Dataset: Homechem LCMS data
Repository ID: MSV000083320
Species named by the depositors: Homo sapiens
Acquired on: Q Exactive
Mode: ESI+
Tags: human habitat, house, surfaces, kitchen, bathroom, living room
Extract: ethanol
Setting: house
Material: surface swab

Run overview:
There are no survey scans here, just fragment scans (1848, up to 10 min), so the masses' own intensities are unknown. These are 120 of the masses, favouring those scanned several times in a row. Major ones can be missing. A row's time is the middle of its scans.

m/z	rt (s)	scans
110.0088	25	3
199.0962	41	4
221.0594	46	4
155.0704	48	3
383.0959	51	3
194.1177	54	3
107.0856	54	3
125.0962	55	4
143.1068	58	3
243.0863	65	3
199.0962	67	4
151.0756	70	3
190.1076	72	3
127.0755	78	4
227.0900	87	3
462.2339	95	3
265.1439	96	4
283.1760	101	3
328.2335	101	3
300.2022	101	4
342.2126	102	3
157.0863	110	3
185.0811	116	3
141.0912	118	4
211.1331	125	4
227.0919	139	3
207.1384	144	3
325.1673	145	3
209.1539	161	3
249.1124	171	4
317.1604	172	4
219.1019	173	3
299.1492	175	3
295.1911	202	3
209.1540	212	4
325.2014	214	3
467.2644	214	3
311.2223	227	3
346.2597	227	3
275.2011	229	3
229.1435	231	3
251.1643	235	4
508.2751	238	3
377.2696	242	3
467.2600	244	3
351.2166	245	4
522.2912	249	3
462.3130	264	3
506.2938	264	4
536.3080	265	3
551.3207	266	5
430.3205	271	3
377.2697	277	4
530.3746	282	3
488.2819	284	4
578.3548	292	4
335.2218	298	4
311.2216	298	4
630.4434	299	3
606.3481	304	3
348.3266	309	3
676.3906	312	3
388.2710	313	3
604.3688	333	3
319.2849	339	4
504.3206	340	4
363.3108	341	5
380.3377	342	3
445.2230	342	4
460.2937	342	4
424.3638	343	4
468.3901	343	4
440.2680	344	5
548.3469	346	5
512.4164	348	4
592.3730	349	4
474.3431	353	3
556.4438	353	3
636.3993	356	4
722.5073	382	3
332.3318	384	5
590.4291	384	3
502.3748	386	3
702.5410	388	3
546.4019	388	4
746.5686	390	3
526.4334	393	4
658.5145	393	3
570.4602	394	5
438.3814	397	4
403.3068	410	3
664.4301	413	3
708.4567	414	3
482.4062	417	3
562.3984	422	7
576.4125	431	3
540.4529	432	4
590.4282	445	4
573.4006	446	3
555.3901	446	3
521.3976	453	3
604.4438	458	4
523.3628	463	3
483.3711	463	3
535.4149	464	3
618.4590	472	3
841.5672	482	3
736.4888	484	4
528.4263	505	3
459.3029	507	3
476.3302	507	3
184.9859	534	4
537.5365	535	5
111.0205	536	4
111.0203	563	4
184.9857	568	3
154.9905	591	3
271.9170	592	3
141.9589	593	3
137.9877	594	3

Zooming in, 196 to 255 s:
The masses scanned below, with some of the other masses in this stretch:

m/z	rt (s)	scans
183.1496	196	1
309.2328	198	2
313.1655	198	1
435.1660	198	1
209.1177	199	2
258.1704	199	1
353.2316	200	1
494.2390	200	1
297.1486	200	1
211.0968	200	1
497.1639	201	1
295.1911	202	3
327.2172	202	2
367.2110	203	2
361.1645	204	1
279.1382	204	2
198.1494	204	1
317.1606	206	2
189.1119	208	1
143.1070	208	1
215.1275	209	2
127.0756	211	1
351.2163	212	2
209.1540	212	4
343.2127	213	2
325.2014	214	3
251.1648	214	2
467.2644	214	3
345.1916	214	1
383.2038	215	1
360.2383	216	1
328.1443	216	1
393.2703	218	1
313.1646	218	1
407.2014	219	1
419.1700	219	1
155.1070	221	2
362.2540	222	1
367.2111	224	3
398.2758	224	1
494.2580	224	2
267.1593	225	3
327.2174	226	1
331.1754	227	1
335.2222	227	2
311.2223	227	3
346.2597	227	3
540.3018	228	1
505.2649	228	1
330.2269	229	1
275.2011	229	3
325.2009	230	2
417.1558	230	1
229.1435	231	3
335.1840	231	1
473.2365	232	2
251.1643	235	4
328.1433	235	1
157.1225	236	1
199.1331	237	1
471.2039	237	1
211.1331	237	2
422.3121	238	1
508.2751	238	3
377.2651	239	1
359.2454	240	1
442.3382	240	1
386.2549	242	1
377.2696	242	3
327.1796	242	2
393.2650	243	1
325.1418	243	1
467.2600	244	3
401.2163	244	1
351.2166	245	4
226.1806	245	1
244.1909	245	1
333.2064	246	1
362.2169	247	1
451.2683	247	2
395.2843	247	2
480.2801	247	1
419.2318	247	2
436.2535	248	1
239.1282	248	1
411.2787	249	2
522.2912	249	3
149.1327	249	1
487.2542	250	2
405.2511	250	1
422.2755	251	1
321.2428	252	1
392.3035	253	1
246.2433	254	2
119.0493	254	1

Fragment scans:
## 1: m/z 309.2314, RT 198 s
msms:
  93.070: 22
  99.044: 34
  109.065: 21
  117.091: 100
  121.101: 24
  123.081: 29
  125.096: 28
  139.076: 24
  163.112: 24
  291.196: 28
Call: By mass alone: 121.101 C9H13+, 117.091 C6H13O2+, 109.065 C7H9O+, 99.044 C5H7O2+, 93.070 C7H9+.

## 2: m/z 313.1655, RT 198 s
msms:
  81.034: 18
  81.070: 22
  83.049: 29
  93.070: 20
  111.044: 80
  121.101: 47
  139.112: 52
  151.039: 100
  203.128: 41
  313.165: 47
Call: Tentative composition C16H25O6+. Another ion of the same compound would help confirm this. Confidence 0.68.
Annotated peaks:
- 313.165 = C16H25O6+ precursor
- 203.128 = C10H19O4+ (C6H6O2 lost)
- 151.039 = C8H7O3+ (C8H18O3 lost)
- 139.112 = C9H15O+ (C7H10O5 lost)
- 121.101 = C9H13+ (C7H12O6 lost)
- 111.044 = C6H7O2+
- 93.070 = C7H9+
- 83.049 = C5H7O+
- 81.070 = C6H9+
- 81.034 = C5H5O+

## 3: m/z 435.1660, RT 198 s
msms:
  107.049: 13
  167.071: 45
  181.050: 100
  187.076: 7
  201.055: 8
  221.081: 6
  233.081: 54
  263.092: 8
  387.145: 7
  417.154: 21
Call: Ion C22H27O9+, likely [M+H]+ of C22H26O9; structure open. Confidence 0.98. Class: Furanoid lignans.
Chance of each structure for C22H26O9 [M+H]+:
- Ciwujiatone, COc1cc(C(=O)C2COC(c3cc(OC)c(O)c(OC)c3)C2CO)cc(OC)c1O 0.45
- COc1cc(C2OCC3C2COC3(O)c2cc(OC)c(O)c(OC)c2)cc(OC)c1O (in silico) 0.03
- something else 0.52
Annotated peaks:
- 417.154 = C22H25O8+ (H2O lost)
- 387.145 = C21H23O7+ (CH4O2 lost)
- 263.092 = C14H15O5+ (C8H12O4 lost)
- 233.081 = C13H13O4+
- 221.081 = C12H13O4+
- 201.055 = C12H9O3+
- 187.076 = C12H11O2+
- 181.050 = C9H9O4+
- 167.071 = C9H11O3+
- 107.049 = C7H7O+

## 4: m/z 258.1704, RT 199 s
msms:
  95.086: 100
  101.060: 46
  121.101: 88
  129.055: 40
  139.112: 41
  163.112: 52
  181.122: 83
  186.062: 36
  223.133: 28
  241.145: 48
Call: Ion C13H24NO4+, likely [M+NH4]+ of C13H20O4; structure open. Confidence 0.96.
Annotated peaks:
- 241.145 = C13H21O4+ (NH3 lost)
- 223.133 = C13H19O3+ (H2O + NH3 lost)
- 181.122 = C11H17O2+ (C2H7NO2 lost)
- 163.112 = C11H15O+
- 139.112 = C9H15O+ (C4H9NO3 lost)
- 129.055 = C6H9O3+ (C7H15NO lost)
- 121.101 = C9H13+ (C4H11NO4 lost)
- 101.060 = C5H9O2+ (C8H15NO2 lost)
- 95.086 = C7H11+ (C6H13NO4 lost)

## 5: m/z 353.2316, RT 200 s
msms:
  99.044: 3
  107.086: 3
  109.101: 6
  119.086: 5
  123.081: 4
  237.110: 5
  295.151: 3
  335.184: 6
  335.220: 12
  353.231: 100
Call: Tentative composition C18H34NaO5+. Confidence 0.61.
Annotated peaks:
- 353.231 = C18H34NaO5+ precursor
- 335.220 = C18H32NaO4+ (H2O lost)
- 295.151 = C14H24NaO5+ (C4H10 lost)
- 237.110 = C11H18NaO4+ (C7H16O lost)
- 123.081 = C8H11O+
- 119.086 = C9H11+
- 109.101 = C8H13+
- 107.086 = C8H11+
- 99.044 = C5H7O2+

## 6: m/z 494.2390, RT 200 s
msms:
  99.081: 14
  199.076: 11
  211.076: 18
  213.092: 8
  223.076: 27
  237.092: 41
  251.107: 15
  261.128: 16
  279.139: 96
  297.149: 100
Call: Ion C25H36NO9+, likely [M+NH4]+ of C25H32O9; structure open. Confidence 0.97.
Annotated peaks:
- 297.149 = C19H21O3+ (C6H15NO6 lost)
- 261.128 = C19H17O+
- 251.107 = C17H15O2+
- 237.092 = C16H13O2+
- 223.076 = C15H11O2+
- 213.092 = C14H13O2+
- 211.076 = C14H11O2+
- 199.076 = C13H11O2+
- 99.081 = C6H11O+

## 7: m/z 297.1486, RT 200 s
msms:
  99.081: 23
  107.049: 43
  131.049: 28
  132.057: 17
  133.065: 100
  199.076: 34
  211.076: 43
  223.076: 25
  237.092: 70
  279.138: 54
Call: Ion formula C19H21O3+; adduct and structure open. Confidence 1.00.
Annotated peaks:
- 279.138 = C19H19O2+ (H2O lost)
- 237.092 = C16H13O2+ (C3H8O lost)
- 223.076 = C15H11O2+ (C4H10O lost)
- 211.076 = C14H11O2+ (C5H10O lost)
- 199.076 = C13H11O2+ (C6H10O lost)
- 133.065 = C9H9O+ (C10H12O2 lost)
- 132.057 = C9H8O+•
- 131.049 = C9H7O+ (C10H14O2 lost)
- 107.049 = C7H7O+ (C12H14O2 lost)
- 99.081 = C6H11O+ (C13H10O2 lost)

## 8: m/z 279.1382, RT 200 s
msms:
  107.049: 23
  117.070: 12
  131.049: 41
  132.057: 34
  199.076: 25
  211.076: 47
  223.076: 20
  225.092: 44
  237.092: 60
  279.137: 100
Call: Ion formula C19H19O2+; adduct and structure open. Confidence 0.96.
Annotated peaks:
- 279.137 = C19H19O2+ precursor
- 237.092 = C16H13O2+ (C3H6 lost)
- 225.092 = C15H13O2+ (C4H6 lost)
- 223.076 = C15H11O2+ (C4H8 lost)
- 211.076 = C14H11O2+ (C5H8 lost)
- 199.076 = C13H11O2+ (C6H8 lost)
- 132.057 = C9H8O+•
- 131.049 = C9H7O+ (C10H12O lost)
- 117.070 = C9H9+ (C10H10O2 lost)
- 107.049 = C7H7O+ (C12H12O lost)

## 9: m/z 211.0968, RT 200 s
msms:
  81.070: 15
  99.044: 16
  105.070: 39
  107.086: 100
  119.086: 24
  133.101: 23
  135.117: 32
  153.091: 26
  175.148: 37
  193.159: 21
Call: Ion C11H15O4+, likely [M+H]+ of C11H14O4; structure open. Confidence 0.96.
Annotated peaks:
- 153.091 = C9H13O2+ (C2H2O2 lost)
- 133.101 = C10H13+ (CH2O4 lost)
- 119.086 = C9H11+ (C2H4O4 lost)
- 107.086 = C8H11+ (C3H4O4 lost)
- 105.070 = C8H9+ (C3H6O4 lost)
- 99.044 = C5H7O2+ (C6H8O2 lost)
- 81.070 = C6H9+ (C5H6O4 lost)

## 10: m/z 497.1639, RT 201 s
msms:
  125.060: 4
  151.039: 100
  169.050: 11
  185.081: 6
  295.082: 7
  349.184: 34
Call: [M+H]+ of C23H28O12; a weak lead is COc1cc(C(=O)OCC2OC(Oc3cc(OC)c(OC)c(OC)c3)C(O)C(O)C2O)ccc1O or something close to it. Confidence 0.51.
Annotated peaks:
- 295.082 = C14H15O7+
- 185.081 = C9H13O4+
- 169.050 = C8H9O4+
- 151.039 = C8H7O3+
- 125.060 = C7H9O2+

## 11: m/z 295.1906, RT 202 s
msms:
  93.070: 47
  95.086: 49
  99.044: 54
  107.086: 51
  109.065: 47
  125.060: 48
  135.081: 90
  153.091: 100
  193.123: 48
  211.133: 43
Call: Ion C17H27O4+, likely [M+H]+ of C17H26O4; structure open. Confidence 0.83.
Annotated peaks:
- 211.133 = C12H19O3+ (C5H8O lost)
- 193.123 = C12H17O2+ (C5H10O2 lost)
- 153.091 = C9H13O2+ (C8H14O2 lost)
- 135.081 = C9H11O+ (C8H16O3 lost)
- 125.060 = C7H9O2+ (C10H18O2 lost)
- 109.065 = C7H9O+ (C10H18O3 lost)
- 107.086 = C8H11+ (C9H16O4 lost)
- 99.044 = C5H7O2+ (C12H20O2 lost)
- 95.086 = C7H11+
- 93.070 = C7H9+

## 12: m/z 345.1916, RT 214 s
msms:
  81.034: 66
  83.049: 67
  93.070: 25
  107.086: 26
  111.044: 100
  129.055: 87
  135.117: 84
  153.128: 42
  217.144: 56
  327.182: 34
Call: Ion formula C17H29O7+; adduct and structure open. Confidence 0.93.
Annotated peaks:
- 327.182 = C17H27O6+ (H2O lost)
- 217.144 = C11H21O4+ (C6H8O3 lost)
- 153.128 = C10H17O+ (C7H12O6 lost)
- 135.117 = C10H15+
- 129.055 = C6H9O3+
- 111.044 = C6H7O2+
- 107.086 = C8H11+
- 93.070 = C7H9+
- 83.049 = C5H7O+
- 81.034 = C5H5O+

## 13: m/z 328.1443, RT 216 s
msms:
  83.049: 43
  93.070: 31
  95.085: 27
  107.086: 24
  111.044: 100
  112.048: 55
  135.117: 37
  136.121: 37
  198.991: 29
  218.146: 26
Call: By mass alone: 135.117 C10H15+, 111.044 C6H7O2+, 107.086 C8H11+, 95.085 C7H11+, 93.070 C7H9+, 83.049 C5H7O+.

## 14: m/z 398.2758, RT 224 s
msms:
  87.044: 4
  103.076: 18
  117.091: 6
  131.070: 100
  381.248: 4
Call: Ion C18H40NO8+, likely [M+NH4]+ of C18H36O8; structure open. Confidence 0.94.
Chance of each structure for C18H36O8 [M+NH4]+:
- CC(O)COC(C)COC(C)COC(C)COC(C)COC(C)C(=O)O (in silico) 0.14
- CC(O)COC(C)COC(C)COC(C)C(=O)OC(C)COC(C)CO 0.05
- something else 0.81
Annotated peaks:
- 381.248 = C18H37O8+ (NH3 lost)
- 131.070 = C6H11O3+
- 117.091 = C6H13O2+
- 103.076 = C5H11O2+
- 87.044 = C4H7O2+

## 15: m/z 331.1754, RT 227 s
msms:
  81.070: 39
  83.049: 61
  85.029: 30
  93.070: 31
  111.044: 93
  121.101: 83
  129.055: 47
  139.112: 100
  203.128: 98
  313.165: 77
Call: Ion formula C16H27O7+; adduct and structure open. Confidence 0.98.
Annotated peaks:
- 313.165 = C16H25O6+ (H2O lost)
- 203.128 = C10H19O4+ (C6H8O3 lost)
- 139.112 = C9H15O+ (C7H12O6 lost)
- 129.055 = C6H9O3+
- 121.101 = C9H13+
- 111.044 = C6H7O2+
- 93.070 = C7H9+
- 85.029 = C4H5O2+
- 83.049 = C5H7O+
- 81.070 = C6H9+

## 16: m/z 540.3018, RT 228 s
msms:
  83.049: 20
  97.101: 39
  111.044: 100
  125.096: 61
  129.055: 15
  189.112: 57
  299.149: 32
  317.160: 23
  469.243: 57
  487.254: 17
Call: Ion C24H46NO12+, likely [M+NH4]+ of C24H42O12; structure open. Confidence 0.99.
Chance of each structure for C24H42O12 [M+NH4]+:
- O=C(O)CCCCCCCC(=O)OCC(O)C(O)C(O)C(O)COC(=O)CCCCCCCC(=O)O (in silico) 0.15
- something else 0.85
Annotated peaks:
- 487.254 = C24H39O10+ (2 H2O + NH3 lost)
- 469.243 = C24H37O9+
- 317.160 = C15H25O7+
- 189.112 = C9H17O4+
- 129.055 = C6H9O3+
- 125.096 = C8H13O+
- 111.044 = C6H7O2+
- 97.101 = C7H13+
- 83.049 = C5H7O+

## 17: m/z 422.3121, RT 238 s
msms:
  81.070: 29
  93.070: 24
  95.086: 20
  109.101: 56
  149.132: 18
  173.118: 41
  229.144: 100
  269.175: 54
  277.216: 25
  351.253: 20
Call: Likely the lipid MG 18:1;O3 (C21H40O7, [M+NH4]+). Confidence 0.71.
Annotated peaks:
- 351.253 = C21H35O4+
- 277.216 = C18H29O2+
- 229.144 = C12H21O4+
- 173.118 = C9H17O3+
- 149.132 = C11H17+
- 109.101 = C8H13+
- 95.086 = C7H11+
- 93.070 = C7H9+
- 81.070 = C6H9+

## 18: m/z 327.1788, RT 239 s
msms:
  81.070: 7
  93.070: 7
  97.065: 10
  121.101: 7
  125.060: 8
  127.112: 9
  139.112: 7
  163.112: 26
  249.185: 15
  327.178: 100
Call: By mass alone: 163.112 C11H15O+, 139.112 C9H15O+, 127.112 C8H15O+, 125.060 C7H9O2+, 121.101 C9H13+, 97.065 C6H9O+, 93.070 C7H9+, 81.070 C6H9+.

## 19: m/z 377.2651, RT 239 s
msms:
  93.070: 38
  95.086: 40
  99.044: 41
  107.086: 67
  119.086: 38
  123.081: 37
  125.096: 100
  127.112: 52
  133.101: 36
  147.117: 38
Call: By mass alone: 147.117 C11H15+, 133.101 C10H13+, 127.112 C8H15O+, 125.096 C8H13O+, 123.081 C8H11O+, 119.086 C9H11+, 107.086 C8H11+, 99.044 C5H7O2+, 95.086 C7H11+, 93.070 C7H9+. Ranked ion formulas (unconfirmed): C18H37N2O6+ 0.48.

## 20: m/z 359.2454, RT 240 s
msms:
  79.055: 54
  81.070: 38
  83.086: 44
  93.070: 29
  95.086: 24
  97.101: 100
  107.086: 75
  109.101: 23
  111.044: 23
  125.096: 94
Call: By mass alone: 125.096 C8H13O+, 111.044 C6H7O2+, 109.101 C8H13+, 107.086 C8H11+, 97.101 C7H13+, 95.086 C7H11+, 93.070 C7H9+, 83.086 C6H11+, 81.070 C6H9+, 79.055 C6H7+. Ranked ion formulas (unconfirmed): C20H31N4O2+ 0.19. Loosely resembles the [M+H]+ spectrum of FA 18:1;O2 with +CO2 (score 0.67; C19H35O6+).

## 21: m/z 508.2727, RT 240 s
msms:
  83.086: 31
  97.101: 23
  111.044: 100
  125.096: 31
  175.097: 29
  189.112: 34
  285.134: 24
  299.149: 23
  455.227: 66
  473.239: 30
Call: Ion C23H42NO11+, likely [M+NH4]+ of C23H38O11; structure open. Confidence 0.93.
Annotated peaks:
- 473.239 = C23H37O10+ (H2O + NH3 lost)
- 455.227 = C23H35O9+ (2 H2O + NH3 lost)
- 299.149 = C15H23O6+
- 285.134 = C14H21O6+
- 189.112 = C9H17O4+
- 175.097 = C8H15O4+
- 125.096 = C8H13O+
- 111.044 = C6H7O2+
- 97.101 = C7H13+
- 83.086 = C6H11+

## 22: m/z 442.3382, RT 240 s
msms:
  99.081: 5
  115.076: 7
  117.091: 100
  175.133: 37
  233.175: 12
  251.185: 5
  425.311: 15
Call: Likely PPG (7), CC(O)COC(C)COC(C)COC(C)COC(C)COC(C)COC(C)CO (C21H44O8, [M+NH4]+). Confidence 0.76. Class: Organooxygen compounds.
Chance of each structure for C21H44O8 [M+NH4]+:
- PPG (7), CC(O)COC(C)COC(C)COC(C)COC(C)COC(C)COC(C)CO 0.76
- CC(O)COCC(C)OCC(C)OCC(C)OCC(C)OCC(C)OCC(C)O 0.04
- something else 0.20
Annotated peaks:
- 425.311 = C21H45O8+ (NH3 lost)
- 251.185 = C12H27O5+ (C9H21NO3 lost)
- 233.175 = C12H25O4+
- 175.133 = C9H19O3+
- 117.091 = C6H13O2+
- 115.076 = C6H11O2+
- 99.081 = C6H11O+

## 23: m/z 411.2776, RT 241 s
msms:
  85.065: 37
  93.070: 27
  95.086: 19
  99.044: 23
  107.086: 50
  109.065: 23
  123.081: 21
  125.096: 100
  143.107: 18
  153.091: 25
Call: By mass alone: 143.107 C8H15O2+, 125.096 C8H13O+, 123.081 C8H11O+, 109.065 C7H9O+, 107.086 C8H11+, 99.044 C5H7O2+, 95.086 C7H11+, 93.070 C7H9+, 85.065 C5H9O+.

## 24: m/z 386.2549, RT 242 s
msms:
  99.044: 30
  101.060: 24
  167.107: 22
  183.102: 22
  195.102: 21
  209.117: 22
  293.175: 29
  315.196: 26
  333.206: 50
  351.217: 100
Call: Tentative composition C20H36NO6+. Confidence 0.85.
Annotated peaks:
- 351.217 = C20H31O5+ (H2O + NH3 lost)
- 333.206 = C20H29O4+ (2 H2O + NH3 lost)
- 315.196 = C20H27O3+
- 293.175 = C17H25O4+
- 209.117 = C12H17O3+ (C8H19NO3 lost)
- 195.102 = C11H15O3+ (C9H21NO3 lost)
- 183.102 = C10H15O3+
- 167.107 = C10H15O2+
- 101.060 = C5H9O2+
- 99.044 = C5H7O2+

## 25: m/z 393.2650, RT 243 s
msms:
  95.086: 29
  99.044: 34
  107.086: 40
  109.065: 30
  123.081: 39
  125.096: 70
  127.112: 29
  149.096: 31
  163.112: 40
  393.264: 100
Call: Tentative composition C23H37O5+. A better scan would help confirm this. Confidence 0.76.
Annotated peaks:
- 393.264 = C23H37O5+ precursor
- 163.112 = C11H15O+
- 149.096 = C10H13O+
- 127.112 = C8H15O+
- 125.096 = C8H13O+
- 123.081 = C8H11O+
- 109.065 = C7H9O+
- 107.086 = C8H11+
- 99.044 = C5H7O2+
- 95.086 = C7H11+

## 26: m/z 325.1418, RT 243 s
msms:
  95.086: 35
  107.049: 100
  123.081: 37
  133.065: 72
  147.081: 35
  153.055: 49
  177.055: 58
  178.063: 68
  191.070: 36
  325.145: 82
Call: Ranked ion formulas (unconfirmed): C13H26O7P+ 0.73; C18H22NaO4+ 0.09. If right, neutral C13H25O7P, [M+H]+. Assuming C13H26O7P+: fragments: 191.070 C11H11O3+, 177.055 C10H9O3+, 153.055 C8H9O3+, 147.081 C10H11O+, 133.065 C9H9O+, 123.081 C8H11O+, 107.049 C7H7O+, 95.086 C7H11+.

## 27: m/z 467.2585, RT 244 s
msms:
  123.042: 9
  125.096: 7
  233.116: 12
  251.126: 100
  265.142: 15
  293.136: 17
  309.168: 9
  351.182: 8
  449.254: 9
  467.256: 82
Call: By mass alone: 125.096 C8H13O+.

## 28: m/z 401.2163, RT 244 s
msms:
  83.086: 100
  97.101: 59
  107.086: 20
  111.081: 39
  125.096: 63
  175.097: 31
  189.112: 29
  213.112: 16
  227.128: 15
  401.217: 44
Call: Tentative composition C20H33O8+. Confidence 0.70.
Annotated peaks:
- 401.217 = C20H33O8+ precursor
- 227.128 = C12H19O4+ (C8H14O4 lost)
- 213.112 = C11H17O4+ (C9H16O4 lost)
- 189.112 = C9H17O4+
- 175.097 = C8H15O4+
- 125.096 = C8H13O+
- 111.081 = C7H11O+
- 107.086 = C8H11+
- 97.101 = C7H13+
- 83.086 = C6H11+

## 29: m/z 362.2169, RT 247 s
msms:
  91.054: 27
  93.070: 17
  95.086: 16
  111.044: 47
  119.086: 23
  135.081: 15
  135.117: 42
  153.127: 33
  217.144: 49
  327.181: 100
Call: Tentative composition C17H32NO7+. The call may need more than this one scan. Confidence 0.61.
Annotated peaks:
- 327.181 = C17H27O6+ (H2O + NH3 lost)
- 217.144 = C11H21O4+ (C6H11NO3 lost)
- 153.127 = C10H17O+
- 135.117 = C10H15+
- 135.081 = C9H11O+
- 119.086 = C9H11+
- 111.044 = C6H7O2+
- 95.086 = C7H11+
- 93.070 = C7H9+
- 91.054 = C7H7+

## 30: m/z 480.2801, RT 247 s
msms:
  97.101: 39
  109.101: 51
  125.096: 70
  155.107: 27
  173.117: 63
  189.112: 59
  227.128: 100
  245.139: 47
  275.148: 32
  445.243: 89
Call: Tentative composition C22H42NO10+.
Annotated peaks:
- 445.243 = C22H37O9+ (H2O + NH3 lost)
- 275.148 = C13H23O6+
- 245.139 = C12H21O5+
- 227.128 = C12H19O4+
- 189.112 = C9H17O4+
- 173.117 = C9H17O3+
- 155.107 = C9H15O2+
- 125.096 = C8H13O+
- 109.101 = C8H13+
- 97.101 = C7H13+

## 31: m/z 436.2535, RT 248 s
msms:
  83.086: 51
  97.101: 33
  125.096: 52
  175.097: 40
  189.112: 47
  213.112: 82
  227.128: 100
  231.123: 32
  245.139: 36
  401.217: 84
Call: Tentative composition C20H38NO9+.
Annotated peaks:
- 401.217 = C20H33O8+ (H2O + NH3 lost)
- 245.139 = C12H21O5+ (C8H17NO4 lost)
- 231.123 = C11H19O5+
- 227.128 = C12H19O4+
- 213.112 = C11H17O4+
- 189.112 = C9H17O4+
- 175.097 = C8H15O4+
- 125.096 = C8H13O+
- 97.101 = C7H13+
- 83.086 = C6H11+

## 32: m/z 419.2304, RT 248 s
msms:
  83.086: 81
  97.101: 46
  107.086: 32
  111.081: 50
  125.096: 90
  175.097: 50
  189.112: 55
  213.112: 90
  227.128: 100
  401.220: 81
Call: Tentative composition C20H35O9+. Another ion of the same compound would help confirm this. Confidence 0.52.
Annotated peaks:
- 227.128 = C12H19O4+ (C8H16O5 lost)
- 213.112 = C11H17O4+
- 189.112 = C9H17O4+
- 175.097 = C8H15O4+
- 125.096 = C8H13O+
- 111.081 = C7H11O+
- 107.086 = C8H11+
- 97.101 = C7H13+
- 83.086 = C6H11+

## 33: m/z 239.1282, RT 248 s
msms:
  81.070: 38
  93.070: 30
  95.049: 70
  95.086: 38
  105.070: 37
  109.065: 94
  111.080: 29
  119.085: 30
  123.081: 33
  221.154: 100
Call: Ion C13H19O4+, likely [M+H]+ of C13H18O4; structure open. Confidence 0.75.
Annotated peaks:
- 123.081 = C8H11O+ (C5H8O3 lost)
- 119.085 = C9H11+ (C4H8O4 lost)
- 111.080 = C7H11O+ (C6H8O3 lost)
- 109.065 = C7H9O+ (C6H10O3 lost)
- 105.070 = C8H9+ (C5H10O4 lost)
- 95.086 = C7H11+ (C6H8O4 lost)
- 95.049 = C6H7O+ (C7H12O3 lost)
- 93.070 = C7H9+ (C6H10O4 lost)
- 81.070 = C6H9+ (C7H10O4 lost)

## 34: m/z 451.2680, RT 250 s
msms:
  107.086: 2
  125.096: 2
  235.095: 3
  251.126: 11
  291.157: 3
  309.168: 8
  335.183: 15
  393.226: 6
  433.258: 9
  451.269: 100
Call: Tentative composition C23H40NaO7+. The call may need more than this one scan. Confidence 0.60.
Annotated peaks:
- 451.269 = C23H40NaO7+ precursor
- 433.258 = C23H38NaO6+ (H2O lost)
- 393.226 = C20H34NaO6+ (C3H6O lost)
- 335.183 = C17H28NaO5+ (C6H12O2 lost)
- 309.168 = C15H26NaO5+ (C8H14O2 lost)
- 291.157 = C15H24NaO4+ (C8H16O3 lost)
- 251.126 = C12H20NaO4+
- 235.095 = C11H16NaO4+
- 125.096 = C8H13O+
- 107.086 = C8H11+

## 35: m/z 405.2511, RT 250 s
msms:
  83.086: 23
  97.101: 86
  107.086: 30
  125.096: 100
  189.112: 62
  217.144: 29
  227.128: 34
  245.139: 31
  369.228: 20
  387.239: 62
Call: Tentative composition C20H37O8+.
Annotated peaks:
- 387.239 = C20H35O7+ (H2O lost)
- 369.228 = C20H33O6+ (2 H2O lost)
- 245.139 = C12H21O5+ (C8H16O3 lost)
- 227.128 = C12H19O4+ (C8H18O4 lost)
- 217.144 = C11H21O4+ (C9H16O4 lost)
- 189.112 = C9H17O4+
- 125.096 = C8H13O+
- 107.086 = C8H11+
- 97.101 = C7H13+
- 83.086 = C6H11+

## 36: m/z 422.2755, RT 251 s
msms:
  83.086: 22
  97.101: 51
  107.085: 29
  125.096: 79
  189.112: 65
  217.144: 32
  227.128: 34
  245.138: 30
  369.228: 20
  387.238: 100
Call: Tentative composition C20H40NO8+.
Annotated peaks:
- 387.238 = C20H35O7+ (H2O + NH3 lost)
- 369.228 = C20H33O6+ (2 H2O + NH3 lost)
- 245.138 = C12H21O5+ (C8H19NO3 lost)
- 227.128 = C12H19O4+
- 217.144 = C11H21O4+
- 189.112 = C9H17O4+
- 125.096 = C8H13O+
- 107.085 = C8H11+
- 97.101 = C7H13+
- 83.086 = C6H11+

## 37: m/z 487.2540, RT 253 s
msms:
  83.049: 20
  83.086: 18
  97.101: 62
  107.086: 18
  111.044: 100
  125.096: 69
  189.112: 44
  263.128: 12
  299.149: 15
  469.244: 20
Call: Tentative composition C24H39O10+. Confidence 0.56.
Annotated peaks:
- 469.244 = C24H37O9+ (H2O lost)
- 299.149 = C15H23O6+ (C9H16O4 lost)
- 263.128 = C15H19O4+
- 189.112 = C9H17O4+
- 125.096 = C8H13O+
- 111.044 = C6H7O2+
- 107.086 = C8H11+
- 97.101 = C7H13+
- 83.086 = C6H11+
- 83.049 = C5H7O+

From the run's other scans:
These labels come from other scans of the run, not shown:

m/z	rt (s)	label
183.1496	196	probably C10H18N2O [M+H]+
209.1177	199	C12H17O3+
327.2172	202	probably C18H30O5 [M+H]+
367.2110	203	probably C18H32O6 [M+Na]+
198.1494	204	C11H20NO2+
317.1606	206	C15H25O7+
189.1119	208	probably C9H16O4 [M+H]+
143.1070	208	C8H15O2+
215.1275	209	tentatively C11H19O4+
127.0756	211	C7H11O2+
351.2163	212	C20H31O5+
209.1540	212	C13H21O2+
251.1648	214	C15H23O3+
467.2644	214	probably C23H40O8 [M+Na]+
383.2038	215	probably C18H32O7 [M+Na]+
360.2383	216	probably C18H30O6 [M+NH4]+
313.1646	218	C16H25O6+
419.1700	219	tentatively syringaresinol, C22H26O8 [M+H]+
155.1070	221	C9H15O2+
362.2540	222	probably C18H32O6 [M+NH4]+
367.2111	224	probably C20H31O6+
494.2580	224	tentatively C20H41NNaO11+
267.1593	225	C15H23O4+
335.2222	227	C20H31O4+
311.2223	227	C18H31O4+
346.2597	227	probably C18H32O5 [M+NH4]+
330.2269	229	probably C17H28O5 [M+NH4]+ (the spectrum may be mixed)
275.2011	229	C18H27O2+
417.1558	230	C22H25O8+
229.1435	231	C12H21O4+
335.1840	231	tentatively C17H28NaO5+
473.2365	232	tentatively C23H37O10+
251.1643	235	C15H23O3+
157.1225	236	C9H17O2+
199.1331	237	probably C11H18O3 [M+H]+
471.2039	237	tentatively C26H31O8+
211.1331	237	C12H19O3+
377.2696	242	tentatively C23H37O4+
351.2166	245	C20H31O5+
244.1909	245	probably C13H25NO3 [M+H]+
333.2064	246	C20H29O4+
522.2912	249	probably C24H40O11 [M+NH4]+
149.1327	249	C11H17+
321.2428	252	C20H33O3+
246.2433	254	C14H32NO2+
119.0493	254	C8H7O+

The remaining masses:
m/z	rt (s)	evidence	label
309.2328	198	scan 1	not assigned
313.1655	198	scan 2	tentatively C16H25O6+
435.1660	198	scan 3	probably C22H26O9 [M+H]+
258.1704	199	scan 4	probably C13H20O4 [M+NH4]+
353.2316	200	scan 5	tentatively C18H34NaO5+
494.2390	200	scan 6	probably C25H32O9 [M+NH4]+
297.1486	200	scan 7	C19H21O3+
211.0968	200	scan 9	probably C11H14O4 [M+H]+
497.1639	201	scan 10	tentatively COc1cc(C(=O)OCC2OC(Oc3cc(OC)c(OC)c(OC)c3)C(O)C(O)C2O)ccc1O or an isomer, C23H28O12 [M+H]+
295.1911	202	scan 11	probably C17H26O4 [M+H]+
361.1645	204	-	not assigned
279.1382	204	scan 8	C19H19O2+
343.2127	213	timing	probably [M+H]+ of the molecule that gives 360.2383 (C18H30O6)
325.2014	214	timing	probably [M+H-H2O]+ of the molecule that gives 360.2383 (C18H30O6)
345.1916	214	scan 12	C17H29O7+
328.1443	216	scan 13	not assigned
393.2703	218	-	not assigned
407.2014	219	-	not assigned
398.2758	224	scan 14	probably C18H36O8 [M+NH4]+
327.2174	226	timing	probably [M+H-H2O]+ of the molecule that gives 362.2540 (C18H32O6)
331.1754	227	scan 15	C16H27O7+
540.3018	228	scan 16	probably C24H42O12 [M+NH4]+
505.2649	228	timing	probably [M+H-H2O]+ of the molecule that gives 540.3018 (C24H42O12)
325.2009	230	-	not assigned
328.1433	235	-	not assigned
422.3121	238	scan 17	likely MG 18:1;O3, C21H40O7 [M+NH4]+
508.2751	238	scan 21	probably C23H38O11 [M+NH4]+
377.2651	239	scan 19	not assigned
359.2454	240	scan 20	not assigned
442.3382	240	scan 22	likely PPG (7), C21H44O8 [M+NH4]+, usually a lab contaminant
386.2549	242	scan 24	tentatively C20H36NO6+
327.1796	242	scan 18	not assigned
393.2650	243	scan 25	tentatively C23H37O5+
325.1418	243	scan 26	not assigned
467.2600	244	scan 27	not assigned
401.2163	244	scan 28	tentatively C20H33O8+
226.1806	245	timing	probably [M+H-H2O]+ of the molecule that gives 244.1909 (C13H25NO3)
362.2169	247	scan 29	tentatively C17H32NO7+
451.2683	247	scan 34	tentatively C23H40NaO7+
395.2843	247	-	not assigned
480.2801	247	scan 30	tentatively C22H42NO10+
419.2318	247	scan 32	tentatively C20H35O9+
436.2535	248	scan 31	tentatively C20H38NO9+
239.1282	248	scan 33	probably C13H18O4 [M+H]+
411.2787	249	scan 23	not assigned
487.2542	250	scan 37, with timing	probably [M+H-H2O]+ of the molecule that gives 522.2912 (C24H40O11)
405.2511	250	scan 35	tentatively C20H37O8+
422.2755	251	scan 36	tentatively C20H40NO8+
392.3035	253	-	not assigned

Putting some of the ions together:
- At 216 s, 3 masses probably come from one molecule, C18H30O6: 360.2383 [M+NH4]+, 343.2127 [M+H]+ and 325.2014 [M+H-H2O]+.
- At 222 s, 2 masses probably come from one molecule, C18H32O6: 362.2540 [M+NH4]+ and 327.2174 [M+H-H2O]+.
- At 228 s, 2 masses probably come from one molecule, C24H42O12: 540.3018 [M+NH4]+ and 505.2649 [M+H-H2O]+.
- At 245 s, 2 masses probably come from one molecule, C13H25NO3: 244.1909 [M+H]+ and 226.1806 [M+H-H2O]+.
- At 249 s, 2 masses probably come from one molecule, C24H40O11: 522.2912 [M+NH4]+ and 487.2542 [M+H-H2O]+.